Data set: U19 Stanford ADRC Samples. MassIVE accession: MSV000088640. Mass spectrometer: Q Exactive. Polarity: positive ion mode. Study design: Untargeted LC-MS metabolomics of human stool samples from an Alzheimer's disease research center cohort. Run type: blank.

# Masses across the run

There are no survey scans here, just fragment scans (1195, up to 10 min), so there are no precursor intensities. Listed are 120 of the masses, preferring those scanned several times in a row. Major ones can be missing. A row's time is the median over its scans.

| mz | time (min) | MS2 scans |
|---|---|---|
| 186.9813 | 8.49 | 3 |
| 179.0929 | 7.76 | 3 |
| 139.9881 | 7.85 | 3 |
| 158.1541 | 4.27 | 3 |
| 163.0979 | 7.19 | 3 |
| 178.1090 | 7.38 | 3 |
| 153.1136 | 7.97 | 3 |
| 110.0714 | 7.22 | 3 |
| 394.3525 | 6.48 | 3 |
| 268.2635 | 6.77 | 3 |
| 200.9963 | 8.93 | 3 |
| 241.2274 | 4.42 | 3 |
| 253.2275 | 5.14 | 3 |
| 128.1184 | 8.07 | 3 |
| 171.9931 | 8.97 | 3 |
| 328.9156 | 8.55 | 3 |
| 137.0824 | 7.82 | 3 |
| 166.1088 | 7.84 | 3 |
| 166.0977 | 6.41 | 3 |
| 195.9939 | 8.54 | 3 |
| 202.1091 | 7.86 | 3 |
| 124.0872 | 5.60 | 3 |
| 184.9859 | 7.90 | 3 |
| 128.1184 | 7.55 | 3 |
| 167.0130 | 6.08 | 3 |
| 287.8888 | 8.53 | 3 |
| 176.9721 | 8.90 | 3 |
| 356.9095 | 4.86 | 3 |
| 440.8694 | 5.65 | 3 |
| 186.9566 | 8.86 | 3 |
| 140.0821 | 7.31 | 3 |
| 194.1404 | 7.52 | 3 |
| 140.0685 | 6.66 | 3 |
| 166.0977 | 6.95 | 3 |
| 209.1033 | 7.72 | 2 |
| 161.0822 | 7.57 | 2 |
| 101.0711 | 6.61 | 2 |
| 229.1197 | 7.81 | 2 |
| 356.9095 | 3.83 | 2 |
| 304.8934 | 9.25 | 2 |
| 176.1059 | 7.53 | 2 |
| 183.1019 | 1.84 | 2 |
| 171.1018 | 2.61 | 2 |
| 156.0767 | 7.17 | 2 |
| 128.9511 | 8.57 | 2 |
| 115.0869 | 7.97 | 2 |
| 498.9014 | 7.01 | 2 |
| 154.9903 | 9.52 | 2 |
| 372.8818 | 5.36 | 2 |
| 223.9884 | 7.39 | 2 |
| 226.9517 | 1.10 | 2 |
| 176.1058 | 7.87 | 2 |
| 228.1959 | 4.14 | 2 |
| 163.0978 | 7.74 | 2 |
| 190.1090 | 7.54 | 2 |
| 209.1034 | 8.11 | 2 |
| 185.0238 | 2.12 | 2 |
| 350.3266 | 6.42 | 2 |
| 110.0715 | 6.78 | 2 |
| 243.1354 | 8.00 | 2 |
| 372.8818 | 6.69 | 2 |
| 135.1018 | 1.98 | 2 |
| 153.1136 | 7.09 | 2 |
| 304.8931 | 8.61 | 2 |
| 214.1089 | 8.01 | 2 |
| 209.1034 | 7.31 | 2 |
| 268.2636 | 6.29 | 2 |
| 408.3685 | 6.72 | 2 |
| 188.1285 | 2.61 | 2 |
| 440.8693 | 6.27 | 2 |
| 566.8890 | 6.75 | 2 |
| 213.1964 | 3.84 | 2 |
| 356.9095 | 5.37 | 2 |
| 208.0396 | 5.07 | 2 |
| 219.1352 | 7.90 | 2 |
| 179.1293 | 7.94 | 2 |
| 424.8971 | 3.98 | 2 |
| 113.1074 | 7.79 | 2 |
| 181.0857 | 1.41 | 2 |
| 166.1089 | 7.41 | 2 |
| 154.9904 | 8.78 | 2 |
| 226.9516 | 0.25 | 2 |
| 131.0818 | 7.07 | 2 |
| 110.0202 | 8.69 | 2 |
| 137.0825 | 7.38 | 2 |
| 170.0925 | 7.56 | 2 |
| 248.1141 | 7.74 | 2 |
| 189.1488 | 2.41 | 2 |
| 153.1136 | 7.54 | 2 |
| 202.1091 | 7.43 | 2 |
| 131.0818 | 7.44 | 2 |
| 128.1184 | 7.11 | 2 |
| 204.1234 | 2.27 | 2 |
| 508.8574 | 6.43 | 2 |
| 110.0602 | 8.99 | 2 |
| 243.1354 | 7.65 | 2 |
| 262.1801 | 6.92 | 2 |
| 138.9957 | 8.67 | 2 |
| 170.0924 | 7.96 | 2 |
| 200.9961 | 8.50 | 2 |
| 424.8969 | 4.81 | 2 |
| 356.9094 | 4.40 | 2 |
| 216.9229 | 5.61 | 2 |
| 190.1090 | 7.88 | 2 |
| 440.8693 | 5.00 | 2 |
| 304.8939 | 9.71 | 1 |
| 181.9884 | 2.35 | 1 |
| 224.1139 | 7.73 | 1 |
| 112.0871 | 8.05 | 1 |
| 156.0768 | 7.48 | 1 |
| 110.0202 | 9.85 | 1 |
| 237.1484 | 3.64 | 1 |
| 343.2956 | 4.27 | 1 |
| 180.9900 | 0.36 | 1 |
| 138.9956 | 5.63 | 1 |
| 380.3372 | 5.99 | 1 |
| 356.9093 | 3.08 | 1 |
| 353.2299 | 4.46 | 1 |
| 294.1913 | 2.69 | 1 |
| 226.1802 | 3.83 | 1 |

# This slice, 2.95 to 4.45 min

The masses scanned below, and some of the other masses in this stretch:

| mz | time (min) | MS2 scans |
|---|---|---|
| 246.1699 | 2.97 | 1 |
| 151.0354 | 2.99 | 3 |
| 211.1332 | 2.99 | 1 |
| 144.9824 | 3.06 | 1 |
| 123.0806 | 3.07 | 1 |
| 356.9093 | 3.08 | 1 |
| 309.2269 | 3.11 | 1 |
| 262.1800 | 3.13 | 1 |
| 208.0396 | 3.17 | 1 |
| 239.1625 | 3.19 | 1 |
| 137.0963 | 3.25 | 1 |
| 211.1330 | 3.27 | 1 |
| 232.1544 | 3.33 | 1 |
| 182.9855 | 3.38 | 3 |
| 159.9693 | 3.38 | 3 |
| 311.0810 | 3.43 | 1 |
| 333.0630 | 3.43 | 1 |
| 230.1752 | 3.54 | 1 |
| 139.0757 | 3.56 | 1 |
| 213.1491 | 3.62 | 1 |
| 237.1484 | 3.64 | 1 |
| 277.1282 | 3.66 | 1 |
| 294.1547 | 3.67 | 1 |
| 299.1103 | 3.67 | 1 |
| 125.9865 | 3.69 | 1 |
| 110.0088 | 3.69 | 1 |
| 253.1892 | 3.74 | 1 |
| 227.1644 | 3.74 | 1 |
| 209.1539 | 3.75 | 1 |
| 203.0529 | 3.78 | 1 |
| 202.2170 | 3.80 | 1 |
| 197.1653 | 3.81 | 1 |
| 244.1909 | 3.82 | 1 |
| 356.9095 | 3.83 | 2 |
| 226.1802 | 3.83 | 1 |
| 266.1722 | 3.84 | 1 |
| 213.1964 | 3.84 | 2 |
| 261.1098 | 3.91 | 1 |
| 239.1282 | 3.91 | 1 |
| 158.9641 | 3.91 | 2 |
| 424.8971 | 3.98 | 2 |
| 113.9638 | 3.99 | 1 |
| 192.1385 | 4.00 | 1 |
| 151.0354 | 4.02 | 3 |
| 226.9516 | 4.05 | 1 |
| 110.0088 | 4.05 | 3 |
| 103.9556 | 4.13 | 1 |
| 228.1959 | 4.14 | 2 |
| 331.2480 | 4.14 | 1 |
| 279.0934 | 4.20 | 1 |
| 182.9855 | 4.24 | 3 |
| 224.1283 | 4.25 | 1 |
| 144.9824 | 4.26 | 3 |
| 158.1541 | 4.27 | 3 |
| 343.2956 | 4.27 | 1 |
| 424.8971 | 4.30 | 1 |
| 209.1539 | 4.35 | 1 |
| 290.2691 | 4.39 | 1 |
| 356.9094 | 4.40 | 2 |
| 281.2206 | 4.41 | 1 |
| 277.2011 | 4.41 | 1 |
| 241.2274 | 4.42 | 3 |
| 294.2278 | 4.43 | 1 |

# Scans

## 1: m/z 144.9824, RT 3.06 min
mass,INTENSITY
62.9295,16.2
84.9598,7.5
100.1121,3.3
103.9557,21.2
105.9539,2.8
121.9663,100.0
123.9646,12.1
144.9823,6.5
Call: Likely inorganic or metal-containing ion. Confidence 0.80.

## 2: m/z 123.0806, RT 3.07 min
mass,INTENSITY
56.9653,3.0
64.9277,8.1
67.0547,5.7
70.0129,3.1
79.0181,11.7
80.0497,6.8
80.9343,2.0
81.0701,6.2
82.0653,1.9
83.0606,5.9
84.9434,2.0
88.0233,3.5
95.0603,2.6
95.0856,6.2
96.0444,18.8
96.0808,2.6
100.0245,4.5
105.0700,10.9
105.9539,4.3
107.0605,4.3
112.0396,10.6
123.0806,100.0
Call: Likely formula C8H10O ([M+H]+, ion C8H11O+).

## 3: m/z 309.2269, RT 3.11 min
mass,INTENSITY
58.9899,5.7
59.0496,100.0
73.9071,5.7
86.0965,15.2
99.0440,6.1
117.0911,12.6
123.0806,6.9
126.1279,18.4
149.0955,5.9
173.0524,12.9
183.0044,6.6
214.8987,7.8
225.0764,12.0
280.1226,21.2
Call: Fragments with one fitting formula: 126.1279 C8H16N+, 117.0911 C6H13O2+, 99.0440 C5H7O2+, 86.0965 C5H12N+, 59.0496 C3H7O+. Often a marker: 86.0965 (leucine or isoleucine immonium); isomers are possible.

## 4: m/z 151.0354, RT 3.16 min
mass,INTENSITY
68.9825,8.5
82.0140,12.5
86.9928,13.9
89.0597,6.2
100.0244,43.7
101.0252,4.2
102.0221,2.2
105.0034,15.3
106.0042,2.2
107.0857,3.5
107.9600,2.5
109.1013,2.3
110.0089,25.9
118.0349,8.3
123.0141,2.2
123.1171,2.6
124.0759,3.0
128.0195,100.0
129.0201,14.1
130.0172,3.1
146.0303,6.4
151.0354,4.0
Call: Likely magnesium adduct ion: MgC5H7N2O2+. Confidence 0.79.

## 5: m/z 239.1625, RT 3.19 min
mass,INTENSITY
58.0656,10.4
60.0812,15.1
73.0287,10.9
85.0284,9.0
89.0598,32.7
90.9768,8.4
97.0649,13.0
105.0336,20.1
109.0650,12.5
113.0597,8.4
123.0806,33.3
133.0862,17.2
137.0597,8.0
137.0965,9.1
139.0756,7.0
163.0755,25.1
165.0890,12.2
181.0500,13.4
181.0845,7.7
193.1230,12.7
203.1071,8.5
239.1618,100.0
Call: Fragments with one fitting formula: 133.0862 C6H13O3+, 123.0806 C8H11O+, 113.0597 C6H9O2+, 109.0650 C7H9O+, 97.0649 C6H9O+, 89.0598 C4H9O2+, 85.0284 C4H5O2+, 73.0287 C3H5O2+, 60.0812 C3H10N+, 58.0656 C3H8N+. Often a marker: 133.0862 (polyethylene glycol unit), 89.0598 (polyethylene glycol unit), 85.0284 (the acylcarnitine marker); isomers are possible.

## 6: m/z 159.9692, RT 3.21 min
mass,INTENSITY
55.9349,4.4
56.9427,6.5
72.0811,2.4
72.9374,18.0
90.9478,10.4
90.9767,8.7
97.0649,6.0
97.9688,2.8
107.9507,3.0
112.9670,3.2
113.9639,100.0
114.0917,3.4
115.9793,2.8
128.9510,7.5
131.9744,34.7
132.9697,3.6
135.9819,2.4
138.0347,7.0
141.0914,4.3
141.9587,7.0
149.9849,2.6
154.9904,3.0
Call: Likely inorganic or metal-containing ion. Confidence 0.80.

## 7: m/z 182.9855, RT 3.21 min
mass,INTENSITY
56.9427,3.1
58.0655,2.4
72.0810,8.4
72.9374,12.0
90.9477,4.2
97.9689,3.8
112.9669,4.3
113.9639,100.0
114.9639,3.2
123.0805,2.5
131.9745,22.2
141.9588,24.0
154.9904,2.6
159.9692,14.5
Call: Likely inorganic or metal-containing ion. Confidence 0.80.

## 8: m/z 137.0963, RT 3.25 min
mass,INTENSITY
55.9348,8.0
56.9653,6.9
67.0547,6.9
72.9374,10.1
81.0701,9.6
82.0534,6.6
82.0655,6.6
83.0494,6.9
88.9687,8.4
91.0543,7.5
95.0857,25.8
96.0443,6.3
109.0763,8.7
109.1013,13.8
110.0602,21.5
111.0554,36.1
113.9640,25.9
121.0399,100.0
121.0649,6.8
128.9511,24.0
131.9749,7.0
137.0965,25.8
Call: Tentative composition C9H13O+. This scan alone may not settle the call. Some main peaks are unassigned, so the spectrum may be mixed.

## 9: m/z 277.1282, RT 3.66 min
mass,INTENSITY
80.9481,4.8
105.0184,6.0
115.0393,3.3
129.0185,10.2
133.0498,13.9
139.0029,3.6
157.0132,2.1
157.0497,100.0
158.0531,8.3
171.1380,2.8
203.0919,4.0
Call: Level 2: Triethyl citrate | C12H20O7 | [M+H]+ | CCOC(=O)CC(O)(CC(=O)OCC)C(=O)OCC. Class: Organic acids and derivatives > Carboxylic acids and derivatives.
Annotated peaks:
  105.0184 C3H5O4+
  115.0393 C5H7O3+
  129.0185 C5H5O4+
  133.0498 C5H9O4+
  157.0497 C7H9O4+
  203.0919 C9H15O5+ (loss of C3H6O2)

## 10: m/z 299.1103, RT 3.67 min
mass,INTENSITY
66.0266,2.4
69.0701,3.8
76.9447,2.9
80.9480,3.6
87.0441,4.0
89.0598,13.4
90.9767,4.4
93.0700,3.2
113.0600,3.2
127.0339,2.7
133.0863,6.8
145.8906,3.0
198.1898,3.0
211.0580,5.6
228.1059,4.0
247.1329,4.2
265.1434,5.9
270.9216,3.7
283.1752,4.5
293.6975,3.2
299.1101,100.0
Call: Comes out with scan 9, and together they fit one molecule, C12H20O7, as [M+H]+ there and [M+Na]+ here. So this ion is probably C12H20NaO7+.

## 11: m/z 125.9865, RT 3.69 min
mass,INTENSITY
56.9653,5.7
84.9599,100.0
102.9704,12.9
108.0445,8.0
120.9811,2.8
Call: Likely calcium adduct ion: CaC3H4NO2+. Confidence 0.65.

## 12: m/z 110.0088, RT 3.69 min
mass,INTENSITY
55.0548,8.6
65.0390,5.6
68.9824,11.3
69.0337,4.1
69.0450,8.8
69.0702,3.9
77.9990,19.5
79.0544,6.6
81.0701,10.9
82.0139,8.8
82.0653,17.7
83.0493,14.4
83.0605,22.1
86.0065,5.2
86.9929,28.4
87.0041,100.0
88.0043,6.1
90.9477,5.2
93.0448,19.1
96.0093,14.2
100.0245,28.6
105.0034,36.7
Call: Likely magnesium adduct ion: MgC3H4NO2+. Confidence 0.79.

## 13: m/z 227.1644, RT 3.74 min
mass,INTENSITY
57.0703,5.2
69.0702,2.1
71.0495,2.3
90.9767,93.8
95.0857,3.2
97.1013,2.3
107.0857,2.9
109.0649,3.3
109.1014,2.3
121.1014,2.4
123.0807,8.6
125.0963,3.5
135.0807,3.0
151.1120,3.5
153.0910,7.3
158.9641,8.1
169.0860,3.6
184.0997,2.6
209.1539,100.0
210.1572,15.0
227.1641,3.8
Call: Likely formula C13H22O3 ([M+H]+, ion C13H23O3+). Some main peaks are unassigned, so the spectrum may be mixed.

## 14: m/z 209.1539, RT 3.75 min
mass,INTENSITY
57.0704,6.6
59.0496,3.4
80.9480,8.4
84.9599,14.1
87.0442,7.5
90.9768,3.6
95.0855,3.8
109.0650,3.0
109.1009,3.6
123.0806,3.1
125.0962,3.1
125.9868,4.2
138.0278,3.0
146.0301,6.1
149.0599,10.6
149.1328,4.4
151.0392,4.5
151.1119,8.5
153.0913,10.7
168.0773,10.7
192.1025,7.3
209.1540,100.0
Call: Ion formula C13H21O2+; adduct and structure open. This scan alone may not settle the call.

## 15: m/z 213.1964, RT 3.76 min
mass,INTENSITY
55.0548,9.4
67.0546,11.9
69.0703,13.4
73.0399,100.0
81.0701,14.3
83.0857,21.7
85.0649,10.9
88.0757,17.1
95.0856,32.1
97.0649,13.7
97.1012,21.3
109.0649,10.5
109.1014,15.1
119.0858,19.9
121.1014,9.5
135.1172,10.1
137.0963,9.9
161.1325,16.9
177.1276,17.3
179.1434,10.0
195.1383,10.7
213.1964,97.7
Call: Likely formula C12H24N2O ([M+H]+, ion C12H25N2O+). Confidence 0.77.
Annotated peaks:
  55.0548 C4H7+
  67.0546 C5H7+
  69.0703 C5H9+
  73.0399 C2H5N2O+
  81.0701 C6H9+
  83.0857 C6H11+
  85.0649 C5H9O+
  88.0757 C4H10NO+
  95.0856 C7H11+
  97.0649 C6H9O+
  97.1012 C7H13+
  109.0649 C7H9O+
  109.1014 C8H13+
  121.1014 C9H13+
  135.1172 C10H15+
  213.1964 precursor
Possible structures for C12H24N2O [M+H]+ (probability):
  C=CCCCCCCCCCNC(N)=O (in silico) (0.20)
  other (0.80)

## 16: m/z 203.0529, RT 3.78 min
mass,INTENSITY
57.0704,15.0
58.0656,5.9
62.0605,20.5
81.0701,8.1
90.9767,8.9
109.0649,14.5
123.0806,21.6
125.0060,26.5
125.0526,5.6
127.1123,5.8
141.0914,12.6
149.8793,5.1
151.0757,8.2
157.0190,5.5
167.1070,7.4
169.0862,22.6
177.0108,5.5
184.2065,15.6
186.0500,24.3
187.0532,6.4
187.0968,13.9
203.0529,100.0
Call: Ion formula C12H11OS+; adduct and structure open. This scan alone may not settle the call.

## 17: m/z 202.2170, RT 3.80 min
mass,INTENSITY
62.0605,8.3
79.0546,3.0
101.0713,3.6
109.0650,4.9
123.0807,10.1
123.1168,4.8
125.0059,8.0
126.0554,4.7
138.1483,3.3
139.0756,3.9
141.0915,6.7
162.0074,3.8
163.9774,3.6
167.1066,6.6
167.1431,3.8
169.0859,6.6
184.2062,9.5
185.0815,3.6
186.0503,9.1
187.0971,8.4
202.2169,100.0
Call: Tentative composition C12H28NO+. This scan alone may not settle the call.

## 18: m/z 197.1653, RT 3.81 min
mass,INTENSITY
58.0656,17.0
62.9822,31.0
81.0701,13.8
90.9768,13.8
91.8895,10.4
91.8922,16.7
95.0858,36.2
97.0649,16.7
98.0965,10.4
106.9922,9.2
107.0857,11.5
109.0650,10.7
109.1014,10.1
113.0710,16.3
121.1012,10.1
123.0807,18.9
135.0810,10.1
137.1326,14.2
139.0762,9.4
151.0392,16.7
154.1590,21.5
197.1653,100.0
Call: Tentative composition C11H21N2O+. The call may need more than this one scan. Confidence 0.83.
Annotated peaks:
  58.0656 C3H8N+
  81.0701 C6H9+
  95.0858 C7H11+
  97.0649 C6H9O+
  98.0965 C6H12N+ (loss of C5H9NO)
  107.0857 C8H11+ (loss of C3H10N2O)
  109.0650 C7H9O+ (loss of C4H12N2)
  109.1014 C8H13+ (loss of C3H8N2O)
  113.0710 C5H9N2O+ (loss of C6H12)
  121.1012 C9H13+ (loss of C2H8N2O)
  123.0807 C8H11O+ (loss of C3H10N2)
  137.1326 C10H17+ (loss of CH4N2O)
  154.1590 C10H20N+ (loss of HNCO)
  197.1653 precursor
Possible structures for C11H20N2O [M+H]+ (probability):
  (1,7,7-trimethyl-2-bicyclo[2.2.1]heptanyl)urea, CC1(C)C2CCC1(C)C(NC(N)=O)C2 (0.12)
  (1,3,3-trimethyl-2-bicyclo[2.2.1]heptanyl)urea, CC12CCC(C1)C(C)(C)C2NC(N)=O (0.12)
  other (0.76)

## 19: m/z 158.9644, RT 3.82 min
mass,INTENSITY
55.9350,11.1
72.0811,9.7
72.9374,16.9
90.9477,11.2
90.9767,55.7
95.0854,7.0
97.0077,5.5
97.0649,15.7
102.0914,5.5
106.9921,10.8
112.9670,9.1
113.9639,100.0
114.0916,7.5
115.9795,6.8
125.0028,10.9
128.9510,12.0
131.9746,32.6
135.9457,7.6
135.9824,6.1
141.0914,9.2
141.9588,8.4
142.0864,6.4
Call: Likely salt cluster ion. Confidence 0.80.

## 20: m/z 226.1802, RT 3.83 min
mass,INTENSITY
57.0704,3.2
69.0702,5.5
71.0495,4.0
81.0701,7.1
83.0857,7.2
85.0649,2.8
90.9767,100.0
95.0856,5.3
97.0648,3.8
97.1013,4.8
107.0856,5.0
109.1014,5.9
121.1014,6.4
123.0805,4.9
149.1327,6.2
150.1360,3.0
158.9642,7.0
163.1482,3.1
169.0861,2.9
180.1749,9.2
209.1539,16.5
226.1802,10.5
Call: Tentative composition C13H24NO2+. Some main peaks are unassigned, so the spectrum may be mixed.

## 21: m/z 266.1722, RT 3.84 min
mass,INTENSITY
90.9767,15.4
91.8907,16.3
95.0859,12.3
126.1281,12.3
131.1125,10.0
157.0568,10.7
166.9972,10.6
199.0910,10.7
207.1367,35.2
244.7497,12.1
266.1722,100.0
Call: Tentative composition C13H25NNaO3+. Another ion of the same compound would help confirm this.

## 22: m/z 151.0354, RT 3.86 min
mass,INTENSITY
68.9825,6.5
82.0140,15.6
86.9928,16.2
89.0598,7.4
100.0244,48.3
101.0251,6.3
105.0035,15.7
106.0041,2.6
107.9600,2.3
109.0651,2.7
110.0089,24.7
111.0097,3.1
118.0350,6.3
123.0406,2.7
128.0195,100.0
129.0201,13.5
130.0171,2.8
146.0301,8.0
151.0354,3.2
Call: Likely magnesium adduct ion: MgC5H7N2O2+. Confidence 0.79.

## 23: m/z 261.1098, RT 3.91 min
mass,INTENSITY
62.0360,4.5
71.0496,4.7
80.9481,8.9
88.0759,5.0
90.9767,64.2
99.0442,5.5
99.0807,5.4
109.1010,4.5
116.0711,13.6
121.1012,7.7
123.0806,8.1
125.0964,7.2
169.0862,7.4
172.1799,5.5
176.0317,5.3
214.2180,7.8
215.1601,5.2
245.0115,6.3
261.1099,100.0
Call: Ion formula C13H18NaO4+; adduct and structure open. Another ion of the same compound would help confirm this.

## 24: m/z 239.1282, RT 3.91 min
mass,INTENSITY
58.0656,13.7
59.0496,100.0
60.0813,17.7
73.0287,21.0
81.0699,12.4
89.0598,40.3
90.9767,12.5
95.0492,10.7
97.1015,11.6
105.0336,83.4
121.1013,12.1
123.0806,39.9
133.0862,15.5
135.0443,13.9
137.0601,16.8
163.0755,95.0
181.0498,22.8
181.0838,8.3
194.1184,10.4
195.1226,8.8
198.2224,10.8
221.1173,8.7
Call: Likely formula C13H18O4 ([M+H]+, ion C13H19O4+). This scan alone may not settle the call. Confidence 0.87.
Annotated peaks:
  59.0496 C3H7O+
  73.0287 C3H5O2+
  81.0699 C6H9+
  89.0598 C4H9O2+
  95.0492 C6H7O+
  97.1015 C7H13+
  105.0336 C7H5O+
  121.1013 C9H13+
  123.0806 C8H11O+
  133.0862 C6H13O3+
  135.0443 C8H7O2+
  137.0601 C8H9O2+
  163.0755 C10H11O2+ (loss of C3H8O2)
  181.0498 C9H9O4+ (loss of C4H10)
  221.1173 C13H17O3+ (loss of H2O)

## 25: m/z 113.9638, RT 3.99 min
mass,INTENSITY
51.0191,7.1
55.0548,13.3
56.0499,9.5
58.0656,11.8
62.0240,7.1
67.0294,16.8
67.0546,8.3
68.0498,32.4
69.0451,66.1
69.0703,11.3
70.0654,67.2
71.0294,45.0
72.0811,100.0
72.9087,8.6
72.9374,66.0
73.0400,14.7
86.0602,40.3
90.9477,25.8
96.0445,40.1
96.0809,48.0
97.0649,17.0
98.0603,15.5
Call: Likely iron adduct ion: FeC2H4NO+. This scan alone may not settle the call. Confidence 0.95.

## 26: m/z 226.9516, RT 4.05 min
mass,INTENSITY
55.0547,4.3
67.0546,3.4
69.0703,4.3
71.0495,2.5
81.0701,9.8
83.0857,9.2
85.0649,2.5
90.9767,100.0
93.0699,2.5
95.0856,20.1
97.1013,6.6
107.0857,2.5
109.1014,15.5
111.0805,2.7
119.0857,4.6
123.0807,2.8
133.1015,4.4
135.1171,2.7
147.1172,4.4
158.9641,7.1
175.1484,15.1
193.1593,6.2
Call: Likely salt cluster ion. Confidence 0.95.

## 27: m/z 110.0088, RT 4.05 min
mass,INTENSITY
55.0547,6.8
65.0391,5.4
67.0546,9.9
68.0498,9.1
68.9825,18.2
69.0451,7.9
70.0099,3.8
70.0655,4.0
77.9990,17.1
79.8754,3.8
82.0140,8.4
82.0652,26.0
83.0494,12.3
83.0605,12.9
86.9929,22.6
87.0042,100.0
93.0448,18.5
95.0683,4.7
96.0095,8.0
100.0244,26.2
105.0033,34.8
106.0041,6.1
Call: Likely magnesium adduct ion: MgC3H4NO2+. Confidence 0.79.

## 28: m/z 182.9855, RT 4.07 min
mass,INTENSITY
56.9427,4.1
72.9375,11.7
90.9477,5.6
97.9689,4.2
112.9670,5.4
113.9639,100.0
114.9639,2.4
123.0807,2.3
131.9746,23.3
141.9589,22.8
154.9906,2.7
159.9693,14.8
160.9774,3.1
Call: Likely inorganic or metal-containing ion. Confidence 0.80.

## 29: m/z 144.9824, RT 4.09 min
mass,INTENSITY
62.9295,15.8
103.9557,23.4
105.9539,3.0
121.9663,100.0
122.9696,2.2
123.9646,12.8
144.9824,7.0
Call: Likely inorganic or metal-containing ion. Confidence 0.80.

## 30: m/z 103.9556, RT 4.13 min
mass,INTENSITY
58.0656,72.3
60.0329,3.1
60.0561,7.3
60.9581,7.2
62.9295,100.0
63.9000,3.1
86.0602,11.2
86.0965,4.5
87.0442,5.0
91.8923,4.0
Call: Not annotated.

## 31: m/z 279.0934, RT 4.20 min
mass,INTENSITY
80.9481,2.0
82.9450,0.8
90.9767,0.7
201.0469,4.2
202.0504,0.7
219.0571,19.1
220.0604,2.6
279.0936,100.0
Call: Tentative composition C18H16OP+.

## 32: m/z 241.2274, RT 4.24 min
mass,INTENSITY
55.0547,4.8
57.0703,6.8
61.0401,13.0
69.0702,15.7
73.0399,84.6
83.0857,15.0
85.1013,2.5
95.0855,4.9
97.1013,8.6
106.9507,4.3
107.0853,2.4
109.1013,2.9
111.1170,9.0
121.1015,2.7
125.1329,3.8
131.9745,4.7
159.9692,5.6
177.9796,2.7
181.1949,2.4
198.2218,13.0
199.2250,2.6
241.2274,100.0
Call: Likely formula C14H28N2O ([M+H]+, ion C14H29N2O+). Confidence 0.88.
Annotated peaks:
  55.0547 C4H7+
  57.0703 C4H9+
  69.0702 C5H9+
  73.0399 C2H5N2O+
  83.0857 C6H11+
  95.0855 C7H11+
  97.1013 C7H13+
  111.1170 C8H15+
  125.1329 C9H17+
  198.2218 C13H28N+ (loss of HNCO)
  241.2274 precursor
Possible structures for C14H28N2O [M+H]+ (probability):
  4-undecylimidazolidin-2-one, CCCCCCCCCCCC1CNC(=O)N1 (0.08)
  5,5-dipentyl-1,3-diazinan-2-one, CCCCCC1(CCCCC)CNC(=O)NC1 (0.07)
  4,5,6-tri(propan-2-yl)-1,3-diazepan-2-one, CC(C)C1CNC(=O)NC(C(C)C)C1C(C)C (0.04)
  CCCCCC1(CCCCC)CCNC(=O)N1 (in silico) (0.03)
  other (0.78)

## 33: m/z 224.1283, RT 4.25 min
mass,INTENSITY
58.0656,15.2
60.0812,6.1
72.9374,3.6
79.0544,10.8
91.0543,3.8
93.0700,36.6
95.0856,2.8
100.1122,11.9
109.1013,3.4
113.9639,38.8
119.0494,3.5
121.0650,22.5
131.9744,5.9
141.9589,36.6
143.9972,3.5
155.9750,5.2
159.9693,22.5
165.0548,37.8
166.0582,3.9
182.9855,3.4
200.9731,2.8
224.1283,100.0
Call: Ion formula C12H18NO3+; adduct and structure open. Confidence 1.00.
Annotated peaks:
  58.0656 C3H8N+
  60.0812 C3H10N+
  79.0544 C6H7+
  91.0543 C7H7+
  93.0700 C7H9+
  95.0856 C7H11+
  100.1122 C6H14N+
  109.1013 C8H13+
  119.0494 C8H7O+
  121.0650 C8H9O+
  165.0548 C9H9O3+ (loss of C3H9N)
  224.1283 precursor

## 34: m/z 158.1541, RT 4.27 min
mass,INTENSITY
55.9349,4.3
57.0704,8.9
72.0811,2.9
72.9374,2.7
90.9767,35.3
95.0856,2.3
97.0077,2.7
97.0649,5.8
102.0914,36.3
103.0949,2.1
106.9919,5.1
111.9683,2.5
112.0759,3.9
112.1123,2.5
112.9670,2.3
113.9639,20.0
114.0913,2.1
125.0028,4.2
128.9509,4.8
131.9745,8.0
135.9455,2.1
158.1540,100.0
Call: Likely formula C9H19NO ([M+H]+, ion C9H20NO+).

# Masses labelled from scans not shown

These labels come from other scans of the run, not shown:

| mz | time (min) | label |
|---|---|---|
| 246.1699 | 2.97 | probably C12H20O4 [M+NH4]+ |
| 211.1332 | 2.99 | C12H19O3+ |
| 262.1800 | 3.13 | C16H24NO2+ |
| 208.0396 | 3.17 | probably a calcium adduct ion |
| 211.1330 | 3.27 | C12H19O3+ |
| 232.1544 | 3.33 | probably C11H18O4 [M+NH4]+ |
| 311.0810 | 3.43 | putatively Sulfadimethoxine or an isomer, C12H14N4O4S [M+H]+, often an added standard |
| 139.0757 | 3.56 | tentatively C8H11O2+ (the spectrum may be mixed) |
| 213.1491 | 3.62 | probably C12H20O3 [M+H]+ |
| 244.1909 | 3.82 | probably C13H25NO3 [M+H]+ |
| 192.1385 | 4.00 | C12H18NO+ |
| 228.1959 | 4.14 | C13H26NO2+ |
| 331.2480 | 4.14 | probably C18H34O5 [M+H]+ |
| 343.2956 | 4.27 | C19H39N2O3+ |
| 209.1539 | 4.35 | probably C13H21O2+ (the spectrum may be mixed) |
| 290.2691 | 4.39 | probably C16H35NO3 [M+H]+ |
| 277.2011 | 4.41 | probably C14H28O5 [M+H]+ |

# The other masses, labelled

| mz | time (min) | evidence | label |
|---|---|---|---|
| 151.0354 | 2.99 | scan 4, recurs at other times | probably a magnesium adduct ion (perhaps background, or a peak's tail) |
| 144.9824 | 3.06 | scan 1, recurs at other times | probably an inorganic or metal-containing ion (perhaps background, or a peak's tail) |
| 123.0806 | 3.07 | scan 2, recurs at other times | probably C8H10O [M+H]+ (perhaps background, or a peak's tail) |
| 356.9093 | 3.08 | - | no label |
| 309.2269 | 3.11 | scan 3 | no label |
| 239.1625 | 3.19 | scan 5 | no label |
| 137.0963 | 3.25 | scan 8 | tentatively C9H13O+ (the spectrum may be mixed) |
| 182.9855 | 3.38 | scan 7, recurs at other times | probably an inorganic or metal-containing ion (perhaps background, or a peak's tail) |
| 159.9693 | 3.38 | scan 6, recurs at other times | probably an inorganic or metal-containing ion (perhaps background, or a peak's tail) |
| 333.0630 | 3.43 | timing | probably [M+Na]+ of the molecule that gives 311.0810 (putatively Sulfadimethoxine or an isomer), often an added standard |
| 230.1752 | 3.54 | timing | probably [M+NH4]+ of the molecule that gives 213.1491 (C12H20O3) |
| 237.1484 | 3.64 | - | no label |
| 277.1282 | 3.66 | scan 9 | putatively Triethyl citrate, C12H20O7 [M+H]+, usually a lab contaminant |
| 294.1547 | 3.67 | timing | probably [M+NH4]+ of the molecule that gives 277.1282 (putatively Triethyl citrate), usually a lab contaminant |
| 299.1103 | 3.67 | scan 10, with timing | probably [M+Na]+ of the molecule that gives 277.1282 (putatively Triethyl citrate), usually a lab contaminant |
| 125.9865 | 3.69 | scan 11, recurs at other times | probably a calcium adduct ion (perhaps background, or a peak's tail) |
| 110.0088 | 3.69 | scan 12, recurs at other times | probably a magnesium adduct ion (perhaps background, or a peak's tail) |
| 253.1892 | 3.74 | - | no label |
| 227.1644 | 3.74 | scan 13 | probably C13H22O3 [M+H]+ (the spectrum may be mixed) |
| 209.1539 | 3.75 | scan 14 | probably C13H21O2+ |
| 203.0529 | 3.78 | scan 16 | probably C12H11OS+ |
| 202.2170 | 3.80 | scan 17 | tentatively C12H28NO+ |
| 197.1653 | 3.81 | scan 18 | tentatively C11H21N2O+ |
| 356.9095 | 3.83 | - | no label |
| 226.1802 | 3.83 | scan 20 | tentatively C13H24NO2+ (the spectrum may be mixed) |
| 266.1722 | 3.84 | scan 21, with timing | probably [M+Na]+ of the molecule that gives 244.1909 (C13H25NO3) |
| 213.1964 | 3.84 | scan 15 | probably C12H24N2O [M+H]+ |
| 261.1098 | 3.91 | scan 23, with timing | probably [M+Na]+ of the molecule that gives 239.1282 (C13H18O4) |
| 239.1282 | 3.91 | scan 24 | probably C13H18O4 [M+H]+ |
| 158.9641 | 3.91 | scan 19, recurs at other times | probably a salt cluster ion (perhaps background, or a peak's tail) |
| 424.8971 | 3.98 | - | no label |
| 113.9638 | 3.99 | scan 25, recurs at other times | probably an iron adduct ion (perhaps background, or a peak's tail) |
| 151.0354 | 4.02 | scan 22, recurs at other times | probably a magnesium adduct ion (perhaps background, or a peak's tail) |
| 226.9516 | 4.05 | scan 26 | probably a salt cluster ion |
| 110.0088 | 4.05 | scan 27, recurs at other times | probably a magnesium adduct ion (perhaps background, or a peak's tail) |
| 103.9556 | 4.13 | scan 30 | no label |
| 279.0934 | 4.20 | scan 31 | tentatively C18H16OP+ |
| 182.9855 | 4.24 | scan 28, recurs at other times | probably an inorganic or metal-containing ion (perhaps background, or a peak's tail) |
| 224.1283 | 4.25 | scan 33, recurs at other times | C12H18NO3+ (perhaps background, or a peak's tail) |
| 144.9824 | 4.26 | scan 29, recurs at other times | probably an inorganic or metal-containing ion (perhaps background, or a peak's tail) |
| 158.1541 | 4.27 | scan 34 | probably C9H19NO [M+H]+ |
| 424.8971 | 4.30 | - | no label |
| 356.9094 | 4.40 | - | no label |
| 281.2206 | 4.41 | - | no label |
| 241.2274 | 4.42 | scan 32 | probably C14H28N2O [M+H]+ |
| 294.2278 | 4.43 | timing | probably [M+NH4]+ of the molecule that gives 277.2011 (C14H28O5) |

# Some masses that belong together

- At 3.43 min, 2 masses probably come from one molecule, putatively Sulfadimethoxine or an isomer (C12H14N4O4S), often an added standard: 311.0810 [M+H]+ and 333.0630 [M+Na]+.
- At 3.62 min, 2 masses probably come from one molecule, C12H20O3: 213.1491 [M+H]+ and 230.1752 [M+NH4]+.
- At 3.66 min, 3 masses probably come from one molecule, putatively Triethyl citrate (C12H20O7), usually a lab contaminant: 277.1282 [M+H]+, 299.1103 [M+Na]+ and 294.1547 [M+NH4]+.
- At 3.82 min, 2 masses probably come from one molecule, C13H25NO3: 244.1909 [M+H]+ and 266.1722 [M+Na]+.
- At 3.91 min, 2 masses probably come from one molecule, C13H18O4: 239.1282 [M+H]+ and 261.1098 [M+Na]+.
- At 4.41 min, 2 masses probably come from one molecule, C14H28O5: 277.2011 [M+H]+ and 294.2278 [M+NH4]+.